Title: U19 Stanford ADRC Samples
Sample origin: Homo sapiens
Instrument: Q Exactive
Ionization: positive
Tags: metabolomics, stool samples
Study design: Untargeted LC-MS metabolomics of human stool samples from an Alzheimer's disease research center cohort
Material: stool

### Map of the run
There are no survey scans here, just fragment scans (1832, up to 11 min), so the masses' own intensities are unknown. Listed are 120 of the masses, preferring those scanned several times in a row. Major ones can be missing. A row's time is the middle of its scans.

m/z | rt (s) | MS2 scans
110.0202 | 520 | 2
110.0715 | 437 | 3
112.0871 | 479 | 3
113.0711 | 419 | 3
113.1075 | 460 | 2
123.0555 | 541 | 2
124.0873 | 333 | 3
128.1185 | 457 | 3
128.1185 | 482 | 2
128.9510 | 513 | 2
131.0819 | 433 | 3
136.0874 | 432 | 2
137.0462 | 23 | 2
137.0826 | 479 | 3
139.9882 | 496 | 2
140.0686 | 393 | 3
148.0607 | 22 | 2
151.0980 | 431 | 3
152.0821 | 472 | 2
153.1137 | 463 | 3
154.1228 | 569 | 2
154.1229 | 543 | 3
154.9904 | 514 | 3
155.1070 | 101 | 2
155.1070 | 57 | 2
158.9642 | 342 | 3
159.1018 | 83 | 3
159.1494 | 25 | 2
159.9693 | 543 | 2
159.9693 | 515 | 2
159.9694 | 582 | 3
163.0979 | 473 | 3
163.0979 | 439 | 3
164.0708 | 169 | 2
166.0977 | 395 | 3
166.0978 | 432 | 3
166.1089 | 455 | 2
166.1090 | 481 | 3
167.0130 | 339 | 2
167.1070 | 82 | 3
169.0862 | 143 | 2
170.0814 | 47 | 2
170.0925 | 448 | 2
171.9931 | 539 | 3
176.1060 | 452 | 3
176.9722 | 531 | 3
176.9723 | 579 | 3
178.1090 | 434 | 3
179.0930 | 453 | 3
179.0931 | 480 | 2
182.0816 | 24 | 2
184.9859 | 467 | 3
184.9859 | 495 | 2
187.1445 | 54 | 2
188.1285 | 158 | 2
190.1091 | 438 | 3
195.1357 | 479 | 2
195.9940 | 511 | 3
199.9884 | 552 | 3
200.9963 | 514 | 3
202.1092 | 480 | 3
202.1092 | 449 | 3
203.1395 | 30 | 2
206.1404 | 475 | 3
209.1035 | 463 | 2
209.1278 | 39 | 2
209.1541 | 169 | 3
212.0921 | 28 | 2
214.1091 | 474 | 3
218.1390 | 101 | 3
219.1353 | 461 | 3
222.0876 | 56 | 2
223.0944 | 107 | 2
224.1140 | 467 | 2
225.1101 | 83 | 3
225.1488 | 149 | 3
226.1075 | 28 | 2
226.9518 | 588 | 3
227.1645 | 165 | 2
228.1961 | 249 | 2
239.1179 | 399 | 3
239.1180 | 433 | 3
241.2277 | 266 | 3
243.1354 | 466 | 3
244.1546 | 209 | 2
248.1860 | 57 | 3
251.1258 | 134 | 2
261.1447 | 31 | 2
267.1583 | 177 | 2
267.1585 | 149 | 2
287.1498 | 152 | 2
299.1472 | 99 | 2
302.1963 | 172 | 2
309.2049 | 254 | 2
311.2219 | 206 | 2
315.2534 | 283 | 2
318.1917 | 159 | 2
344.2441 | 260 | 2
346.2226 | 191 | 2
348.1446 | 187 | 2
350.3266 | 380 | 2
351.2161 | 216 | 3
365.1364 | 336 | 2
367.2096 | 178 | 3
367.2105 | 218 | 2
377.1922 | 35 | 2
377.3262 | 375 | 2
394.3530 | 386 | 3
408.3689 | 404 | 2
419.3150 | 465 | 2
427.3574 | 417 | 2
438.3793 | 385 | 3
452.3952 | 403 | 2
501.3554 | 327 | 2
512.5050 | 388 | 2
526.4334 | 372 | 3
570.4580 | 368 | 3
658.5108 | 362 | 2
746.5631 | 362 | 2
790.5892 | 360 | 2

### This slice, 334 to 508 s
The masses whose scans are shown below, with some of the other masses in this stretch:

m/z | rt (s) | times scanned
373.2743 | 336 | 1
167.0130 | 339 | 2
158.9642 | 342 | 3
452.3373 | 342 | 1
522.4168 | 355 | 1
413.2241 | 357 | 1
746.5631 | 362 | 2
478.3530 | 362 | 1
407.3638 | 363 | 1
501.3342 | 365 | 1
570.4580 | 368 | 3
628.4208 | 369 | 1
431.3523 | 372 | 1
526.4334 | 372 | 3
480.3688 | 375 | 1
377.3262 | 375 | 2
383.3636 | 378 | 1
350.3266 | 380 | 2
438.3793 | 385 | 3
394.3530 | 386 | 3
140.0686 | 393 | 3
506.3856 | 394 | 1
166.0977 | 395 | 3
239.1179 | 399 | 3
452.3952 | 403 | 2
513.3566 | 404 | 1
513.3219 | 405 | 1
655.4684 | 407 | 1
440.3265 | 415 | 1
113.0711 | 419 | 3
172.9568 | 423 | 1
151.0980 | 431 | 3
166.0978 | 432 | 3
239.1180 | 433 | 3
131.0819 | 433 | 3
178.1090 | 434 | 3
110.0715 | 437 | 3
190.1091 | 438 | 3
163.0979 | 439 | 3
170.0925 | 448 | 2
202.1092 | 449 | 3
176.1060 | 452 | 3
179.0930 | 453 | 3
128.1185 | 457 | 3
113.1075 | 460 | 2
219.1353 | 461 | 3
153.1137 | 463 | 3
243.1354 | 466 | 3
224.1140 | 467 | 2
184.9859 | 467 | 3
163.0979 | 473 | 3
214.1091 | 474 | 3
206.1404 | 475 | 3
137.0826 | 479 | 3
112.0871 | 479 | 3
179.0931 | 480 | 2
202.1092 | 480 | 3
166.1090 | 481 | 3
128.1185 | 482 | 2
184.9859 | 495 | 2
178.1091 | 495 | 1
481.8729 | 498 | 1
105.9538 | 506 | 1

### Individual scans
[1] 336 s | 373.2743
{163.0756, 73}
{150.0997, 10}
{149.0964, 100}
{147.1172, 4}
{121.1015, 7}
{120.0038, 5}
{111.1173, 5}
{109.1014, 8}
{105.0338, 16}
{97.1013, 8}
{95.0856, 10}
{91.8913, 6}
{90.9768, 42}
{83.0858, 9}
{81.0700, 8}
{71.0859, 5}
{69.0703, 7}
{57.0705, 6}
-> Best ion formula, uncertain: C24H37O3+.
Peak formulas, by exact mass:
57.0705 C4H9+
69.0703 C5H9+
71.0859 C5H11+
81.0700 C6H9+
83.0858 C6H11+
95.0856 C7H11+
97.1013 C7H13+
105.0338 C7H5O+
109.1014 C8H13+
111.1173 C8H15+
121.1015 C9H13+
147.1172 C11H15+
149.0964 C10H13O+
163.0756 C10H11O2+
Ranked candidates for C24H36O3 [M+H]+:
CCCCCC1CCC(C=CCOc2ccc(C(=O)O)c(CCC)c2)CC1, p=0.20
other, p=0.80

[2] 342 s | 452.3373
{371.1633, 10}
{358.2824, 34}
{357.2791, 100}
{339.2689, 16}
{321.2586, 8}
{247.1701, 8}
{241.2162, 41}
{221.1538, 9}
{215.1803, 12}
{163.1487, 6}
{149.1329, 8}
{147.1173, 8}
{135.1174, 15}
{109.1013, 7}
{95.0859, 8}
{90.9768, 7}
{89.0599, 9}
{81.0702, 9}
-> Ion C26H46NO5+, likely [M+NH4]+ of C26H42O5; structure open. Class: Steroids and steroid derivatives.
Peak formulas, by exact mass:
81.0702 C6H9+
95.0859 C7H11+
109.1013 C8H13+
135.1174 C10H15+
147.1173 C11H15+
149.1329 C11H17+
163.1487 C12H19+
215.1803 C16H23+
221.1538 C14H21O2+
241.2162 C15H29O2+
247.1701 C16H23O2+
321.2586 C24H33+
339.2689 C24H35O+
357.2791 C24H37O2+
Ranked candidates for C26H42O5 [M+NH4]+:
CC(=O)OC1CCC2(C)C(CCC3C2CC(O)C2(C)C(C(C)CCC(=O)O)CCC32)C1, p=0.25
CC(=O)OC1CCC2(C)C(C1)CC(O)C1C2CCC2(C)C(C(C)CCC(=O)O)CCC12, p=0.13
CC(=O)OC1CC2CC(O)CCC2(C)C2CCC3(C)C(C(C)CCC(=O)O)CCC3C12, p=0.13
CC(=O)OC1CC2C(CCC3CC(O)CCC32C)C2CCC(C(C)CCC(=O)O)C12C, p=0.07
other, p=0.42

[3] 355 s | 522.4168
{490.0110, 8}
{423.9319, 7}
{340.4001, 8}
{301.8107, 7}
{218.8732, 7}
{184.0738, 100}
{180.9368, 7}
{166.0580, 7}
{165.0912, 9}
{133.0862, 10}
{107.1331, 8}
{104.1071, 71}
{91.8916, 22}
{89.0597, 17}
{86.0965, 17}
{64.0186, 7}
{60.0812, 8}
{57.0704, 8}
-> Low-mass fragments fit 133.0862 C6H13O3+, 104.1071 C5H14NO+, 89.0597 C4H9O2+, 86.0965 C5H12N+, 64.0186 C4H2N+, 60.0812 C3H10N+, 57.0704 C4H9+. Commonly read as 104.1071 (choline), 89.0597 (polyethylene glycol unit), though other structures fit.

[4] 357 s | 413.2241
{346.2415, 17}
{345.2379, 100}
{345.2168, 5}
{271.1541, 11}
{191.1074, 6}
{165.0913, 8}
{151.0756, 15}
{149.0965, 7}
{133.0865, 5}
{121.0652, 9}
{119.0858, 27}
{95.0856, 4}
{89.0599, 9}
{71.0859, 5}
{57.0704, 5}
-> Low-mass fragments fit 149.0965 C10H13O+, 121.0652 C8H9O+, 119.0858 C9H11+, 89.0599 C4H9O2+, 57.0704 C4H9+.

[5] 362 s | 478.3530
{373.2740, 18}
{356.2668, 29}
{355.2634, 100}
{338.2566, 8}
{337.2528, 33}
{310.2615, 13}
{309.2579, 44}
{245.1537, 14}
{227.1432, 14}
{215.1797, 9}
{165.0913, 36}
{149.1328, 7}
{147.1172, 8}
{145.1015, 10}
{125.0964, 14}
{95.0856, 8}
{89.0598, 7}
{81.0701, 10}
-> Composition C28H48NO5+; not identified further. Much of the strong signal is not assigned to this ion.

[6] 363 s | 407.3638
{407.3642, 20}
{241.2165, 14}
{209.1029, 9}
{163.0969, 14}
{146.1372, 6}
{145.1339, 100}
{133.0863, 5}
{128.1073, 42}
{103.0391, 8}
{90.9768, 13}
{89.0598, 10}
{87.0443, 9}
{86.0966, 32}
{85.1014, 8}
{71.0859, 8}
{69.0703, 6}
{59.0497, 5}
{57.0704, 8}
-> Best ion formula, uncertain: C25H47N2O2+.
Peak formulas, by exact mass:
57.0704 C4H9+
59.0497 C3H7O+
69.0703 C5H9+
71.0859 C5H11+
85.1014 C6H13+
86.0966 C5H12N+
87.0443 C4H7O2+
128.1073 C7H14NO+
145.1339 C7H17N2O+
241.2165 C15H29O2+
407.3642 C25H47N2O2+ precursor

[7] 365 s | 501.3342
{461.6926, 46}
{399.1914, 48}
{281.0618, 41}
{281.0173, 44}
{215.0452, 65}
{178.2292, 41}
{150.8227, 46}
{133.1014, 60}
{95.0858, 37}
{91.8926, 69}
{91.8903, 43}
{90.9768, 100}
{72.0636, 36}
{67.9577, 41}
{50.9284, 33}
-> Best ion formula, uncertain: C29H45N2O5+. This scan alone may not settle the call.

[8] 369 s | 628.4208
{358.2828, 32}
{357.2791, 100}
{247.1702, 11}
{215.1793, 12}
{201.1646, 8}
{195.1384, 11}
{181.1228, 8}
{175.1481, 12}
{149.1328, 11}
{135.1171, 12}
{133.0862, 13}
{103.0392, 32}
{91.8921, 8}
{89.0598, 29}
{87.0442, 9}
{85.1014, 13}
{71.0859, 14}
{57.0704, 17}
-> Low-mass fragments fit 149.1328 C11H17+, 135.1171 C10H15+, 133.0862 C6H13O3+, 103.0392 C4H7O3+, 89.0598 C4H9O2+, 87.0442 C4H7O2+, 85.1014 C6H13+, 71.0859 C5H11+, 57.0704 C4H9+. Commonly read as 89.0598 (polyethylene glycol unit), though other structures fit.

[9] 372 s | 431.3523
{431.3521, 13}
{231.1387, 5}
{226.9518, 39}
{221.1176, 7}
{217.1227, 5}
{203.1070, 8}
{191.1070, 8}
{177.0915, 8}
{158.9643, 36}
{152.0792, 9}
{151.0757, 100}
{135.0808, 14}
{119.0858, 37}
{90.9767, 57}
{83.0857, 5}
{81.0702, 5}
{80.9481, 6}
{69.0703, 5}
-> Ion C28H47O3+, likely [M+H]+ of C28H46O3; structure open.
Peak formulas, by exact mass:
69.0703 C5H9+
81.0702 C6H9+
83.0857 C6H11+
119.0858 C9H11+
135.0808 C9H11O+
151.0757 C9H11O2+
177.0915 C11H13O2+
191.1070 C12H15O2+
203.1070 C13H15O2+
217.1227 C14H17O2+
221.1176 C13H17O3+
231.1387 C15H19O2+
431.3521 C28H47O3+ precursor

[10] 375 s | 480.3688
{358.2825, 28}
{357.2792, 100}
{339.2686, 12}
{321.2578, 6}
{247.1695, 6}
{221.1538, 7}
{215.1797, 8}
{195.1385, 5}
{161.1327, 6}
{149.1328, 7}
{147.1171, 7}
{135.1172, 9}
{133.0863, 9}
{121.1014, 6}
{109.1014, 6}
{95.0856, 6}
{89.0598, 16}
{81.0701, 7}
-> Best ion formula, uncertain: C28H50NO5+. Much of the strong signal is not assigned to this ion.

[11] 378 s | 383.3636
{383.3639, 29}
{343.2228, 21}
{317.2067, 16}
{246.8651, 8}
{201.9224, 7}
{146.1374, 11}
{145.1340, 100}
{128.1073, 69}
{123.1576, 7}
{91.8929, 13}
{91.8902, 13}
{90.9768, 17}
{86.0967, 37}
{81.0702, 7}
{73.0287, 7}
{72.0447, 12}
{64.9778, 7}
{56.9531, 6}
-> Ion C23H47N2O2+, likely [M+H]+ of C23H46N2O2; structure open.
Peak formulas, by exact mass:
72.0447 C3H6NO+
73.0287 C3H5O2+
81.0702 C6H9+
86.0967 C5H12N+
128.1073 C7H14NO+
145.1340 C7H17N2O+
383.3639 C23H47N2O2+ precursor
Ranked candidates for C23H46N2O2 [M+H]+:
CCCCCCCCCCCCCCCC(=O)NCCCCCNC(C)=O (in silico), p=0.19
other, p=0.81

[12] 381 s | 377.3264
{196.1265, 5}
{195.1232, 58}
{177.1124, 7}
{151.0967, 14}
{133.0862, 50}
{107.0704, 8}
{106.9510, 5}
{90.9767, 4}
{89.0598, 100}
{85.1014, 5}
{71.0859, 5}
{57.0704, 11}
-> Ion C21H45O5+, likely [M+H]+ of C21H44O5; structure open. Class: Organooxygen compounds.
Peak formulas, by exact mass:
57.0704 C4H9+
71.0859 C5H11+
85.1014 C6H13+
107.0704 C4H11O3+
151.0967 C6H15O4+
195.1232 C8H19O5+
Ranked candidates for C21H44O5 [M+H]+:
2-[2-[2-(2-tridecoxyethoxy)ethoxy]ethoxy]ethanol, CCCCCCCCCCCCCOCCOCCOCCOCCO, p=0.46
2-[2-[2-[2-(11-methyldodecoxy)ethoxy]ethoxy]ethoxy]ethanol, CC(C)CCCCCCCCCCOCCOCCOCCOCCO, p=0.03
other, p=0.51

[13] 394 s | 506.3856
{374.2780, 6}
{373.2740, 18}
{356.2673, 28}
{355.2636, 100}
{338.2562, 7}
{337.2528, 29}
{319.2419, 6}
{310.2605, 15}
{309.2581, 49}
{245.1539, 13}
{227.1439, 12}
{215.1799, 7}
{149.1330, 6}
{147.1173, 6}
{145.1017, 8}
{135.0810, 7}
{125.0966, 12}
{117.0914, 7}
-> Best ion formula, uncertain: C30H52NO5+. Much of the strong signal is not assigned to this ion.

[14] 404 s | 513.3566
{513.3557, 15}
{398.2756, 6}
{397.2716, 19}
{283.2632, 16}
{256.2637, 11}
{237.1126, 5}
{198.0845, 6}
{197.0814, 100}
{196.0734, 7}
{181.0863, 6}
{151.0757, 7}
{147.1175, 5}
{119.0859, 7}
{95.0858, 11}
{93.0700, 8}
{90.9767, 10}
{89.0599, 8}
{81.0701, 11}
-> Low-mass fragments fit 151.0757 C9H11O2+, 147.1175 C11H15+, 119.0859 C9H11+, 95.0858 C7H11+, 93.0700 C7H9+, 89.0599 C4H9O2+, 81.0701 C6H9+. Tentative formulas, best first: C30H50NaO5+ 0.14.

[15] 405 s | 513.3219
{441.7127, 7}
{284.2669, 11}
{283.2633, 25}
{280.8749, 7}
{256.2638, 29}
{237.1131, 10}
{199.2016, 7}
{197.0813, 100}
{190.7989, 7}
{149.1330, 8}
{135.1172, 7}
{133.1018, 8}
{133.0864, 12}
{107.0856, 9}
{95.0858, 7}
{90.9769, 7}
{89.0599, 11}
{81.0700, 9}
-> Ion C31H45O6+, likely [M+H]+ of C31H44O6; structure open. This scan alone may not settle the call.
Peak formulas, by exact mass:
81.0700 C6H9+
95.0858 C7H11+
107.0856 C8H11+
133.1018 C10H13+
135.1172 C10H15+
149.1330 C11H17+
197.0813 C10H13O4+
237.1131 C13H17O4+
283.2633 C18H35O2+

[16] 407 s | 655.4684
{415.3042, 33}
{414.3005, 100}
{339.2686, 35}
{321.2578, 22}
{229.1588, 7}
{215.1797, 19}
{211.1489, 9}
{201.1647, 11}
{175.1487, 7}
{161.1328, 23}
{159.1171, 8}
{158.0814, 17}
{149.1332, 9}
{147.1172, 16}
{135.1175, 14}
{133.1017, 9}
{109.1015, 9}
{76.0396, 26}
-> Ion C39H63N2O6+, likely [M+NH4]+ of C39H59NO6; structure open.
Peak formulas, by exact mass:
76.0396 C2H6NO2+
109.1015 C8H13+
133.1017 C10H13+
135.1175 C10H15+
147.1172 C11H15+
149.1332 C11H17+
158.0814 C7H12NO3+
159.1171 C12H15+
161.1328 C12H17+
175.1487 C13H19+
201.1647 C15H21+
211.1489 C16H19+
215.1797 C16H23+
229.1588 C16H21O+
321.2578 C24H33+
339.2686 C24H35O+
414.3005 C26H40NO3+
Ranked candidates for C39H59NO6 [M+NH4]+:
CC(C)Cc1ccc(C(C)C(=O)OC2CCC3(C)C(C2)CC(O)C2C3CCC3(C)C(C(C)CCC(=O)NCC(=O)O)CCC23)cc1 (in silico), p=0.10
CC(C)Cc1ccc(C(C)C(=O)OC2CC3CC(O)CCC3(C)C3CCC4(C)C(C(C)CCC(=O)NCC(=O)O)CCC4C23)cc1 (in silico), p=0.04
other, p=0.86

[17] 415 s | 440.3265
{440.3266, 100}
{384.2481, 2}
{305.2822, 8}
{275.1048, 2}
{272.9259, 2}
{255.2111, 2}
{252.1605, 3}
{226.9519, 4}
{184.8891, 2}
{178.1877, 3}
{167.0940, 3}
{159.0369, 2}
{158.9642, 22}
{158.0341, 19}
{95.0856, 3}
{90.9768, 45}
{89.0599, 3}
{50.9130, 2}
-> Low-mass fragments fit 95.0856 C7H11+, 89.0599 C4H9O2+.

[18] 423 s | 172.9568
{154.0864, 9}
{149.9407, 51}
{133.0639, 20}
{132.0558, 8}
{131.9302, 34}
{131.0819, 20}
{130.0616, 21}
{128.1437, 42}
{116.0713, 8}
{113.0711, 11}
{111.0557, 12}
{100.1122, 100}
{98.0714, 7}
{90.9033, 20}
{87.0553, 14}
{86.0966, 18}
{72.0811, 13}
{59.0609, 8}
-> Likely inorganic or metal-containing ion. This scan alone may not settle the call.

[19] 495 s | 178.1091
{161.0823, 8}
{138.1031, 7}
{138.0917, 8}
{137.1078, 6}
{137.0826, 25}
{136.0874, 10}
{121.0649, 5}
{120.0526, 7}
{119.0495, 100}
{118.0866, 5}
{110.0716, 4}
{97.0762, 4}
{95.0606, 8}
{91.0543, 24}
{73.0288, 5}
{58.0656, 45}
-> Ion C8H12N5+, likely [M+H]+ of C8H11N5; structure open.

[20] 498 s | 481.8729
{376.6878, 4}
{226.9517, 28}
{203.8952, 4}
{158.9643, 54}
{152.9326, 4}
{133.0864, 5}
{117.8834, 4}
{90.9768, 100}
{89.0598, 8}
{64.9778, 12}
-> Likely inorganic or metal-containing ion.

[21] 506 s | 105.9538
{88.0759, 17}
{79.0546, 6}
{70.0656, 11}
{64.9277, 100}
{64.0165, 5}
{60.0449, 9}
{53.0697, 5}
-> Unknown.

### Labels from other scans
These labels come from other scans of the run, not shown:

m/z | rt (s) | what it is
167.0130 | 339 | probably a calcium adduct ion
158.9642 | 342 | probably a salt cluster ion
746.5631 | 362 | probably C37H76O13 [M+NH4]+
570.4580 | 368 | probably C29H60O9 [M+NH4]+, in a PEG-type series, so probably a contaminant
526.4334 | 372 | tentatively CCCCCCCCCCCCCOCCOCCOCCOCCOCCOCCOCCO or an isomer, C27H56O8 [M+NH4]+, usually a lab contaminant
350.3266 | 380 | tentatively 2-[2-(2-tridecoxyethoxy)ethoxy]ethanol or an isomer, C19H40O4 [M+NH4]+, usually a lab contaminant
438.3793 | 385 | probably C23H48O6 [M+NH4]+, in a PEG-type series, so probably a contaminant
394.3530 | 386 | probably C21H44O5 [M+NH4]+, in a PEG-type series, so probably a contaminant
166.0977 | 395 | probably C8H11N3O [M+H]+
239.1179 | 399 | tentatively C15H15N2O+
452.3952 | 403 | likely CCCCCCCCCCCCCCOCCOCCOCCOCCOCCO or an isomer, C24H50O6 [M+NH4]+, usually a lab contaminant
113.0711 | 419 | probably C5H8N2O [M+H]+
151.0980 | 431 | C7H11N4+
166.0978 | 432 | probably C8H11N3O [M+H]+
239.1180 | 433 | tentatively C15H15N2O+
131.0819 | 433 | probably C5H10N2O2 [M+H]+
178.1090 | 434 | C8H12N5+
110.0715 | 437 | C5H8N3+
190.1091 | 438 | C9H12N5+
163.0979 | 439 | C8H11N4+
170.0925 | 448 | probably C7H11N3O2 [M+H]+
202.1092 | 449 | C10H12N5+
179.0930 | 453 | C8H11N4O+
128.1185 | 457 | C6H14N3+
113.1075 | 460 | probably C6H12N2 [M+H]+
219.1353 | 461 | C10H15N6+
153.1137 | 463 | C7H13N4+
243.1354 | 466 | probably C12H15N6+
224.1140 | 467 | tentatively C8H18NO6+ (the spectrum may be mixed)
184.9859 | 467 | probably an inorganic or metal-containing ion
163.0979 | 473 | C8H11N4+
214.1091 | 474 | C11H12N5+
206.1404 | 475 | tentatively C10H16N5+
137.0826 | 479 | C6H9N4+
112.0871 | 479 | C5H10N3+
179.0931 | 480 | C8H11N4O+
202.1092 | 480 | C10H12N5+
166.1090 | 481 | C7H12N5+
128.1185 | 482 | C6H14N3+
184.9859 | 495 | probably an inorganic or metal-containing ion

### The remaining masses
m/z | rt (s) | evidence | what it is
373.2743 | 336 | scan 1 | tentatively C24H37O3+
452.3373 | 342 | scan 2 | probably C26H42O5 [M+NH4]+
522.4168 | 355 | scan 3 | no label
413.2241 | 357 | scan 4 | no label
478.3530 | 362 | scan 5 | probably C28H48NO5+ (the spectrum may be mixed)
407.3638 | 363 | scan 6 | tentatively C25H47N2O2+
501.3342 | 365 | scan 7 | tentatively C29H45N2O5+
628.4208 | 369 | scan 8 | no label
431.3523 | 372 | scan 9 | probably C28H46O3 [M+H]+
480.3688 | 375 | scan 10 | tentatively C28H50NO5+ (the spectrum may be mixed)
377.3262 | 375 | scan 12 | probably C21H44O5 [M+H]+
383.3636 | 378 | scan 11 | probably C23H46N2O2 [M+H]+
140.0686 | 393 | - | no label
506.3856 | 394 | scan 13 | tentatively C30H52NO5+ (the spectrum may be mixed)
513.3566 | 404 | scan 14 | no label
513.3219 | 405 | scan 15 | probably C31H44O6 [M+H]+
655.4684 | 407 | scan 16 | probably C39H59NO6 [M+NH4]+
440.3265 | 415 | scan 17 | no label
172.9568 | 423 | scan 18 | probably an inorganic or metal-containing ion
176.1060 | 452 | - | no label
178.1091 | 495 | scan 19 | probably C8H11N5 [M+H]+
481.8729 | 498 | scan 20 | probably an inorganic or metal-containing ion
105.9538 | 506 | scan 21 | no label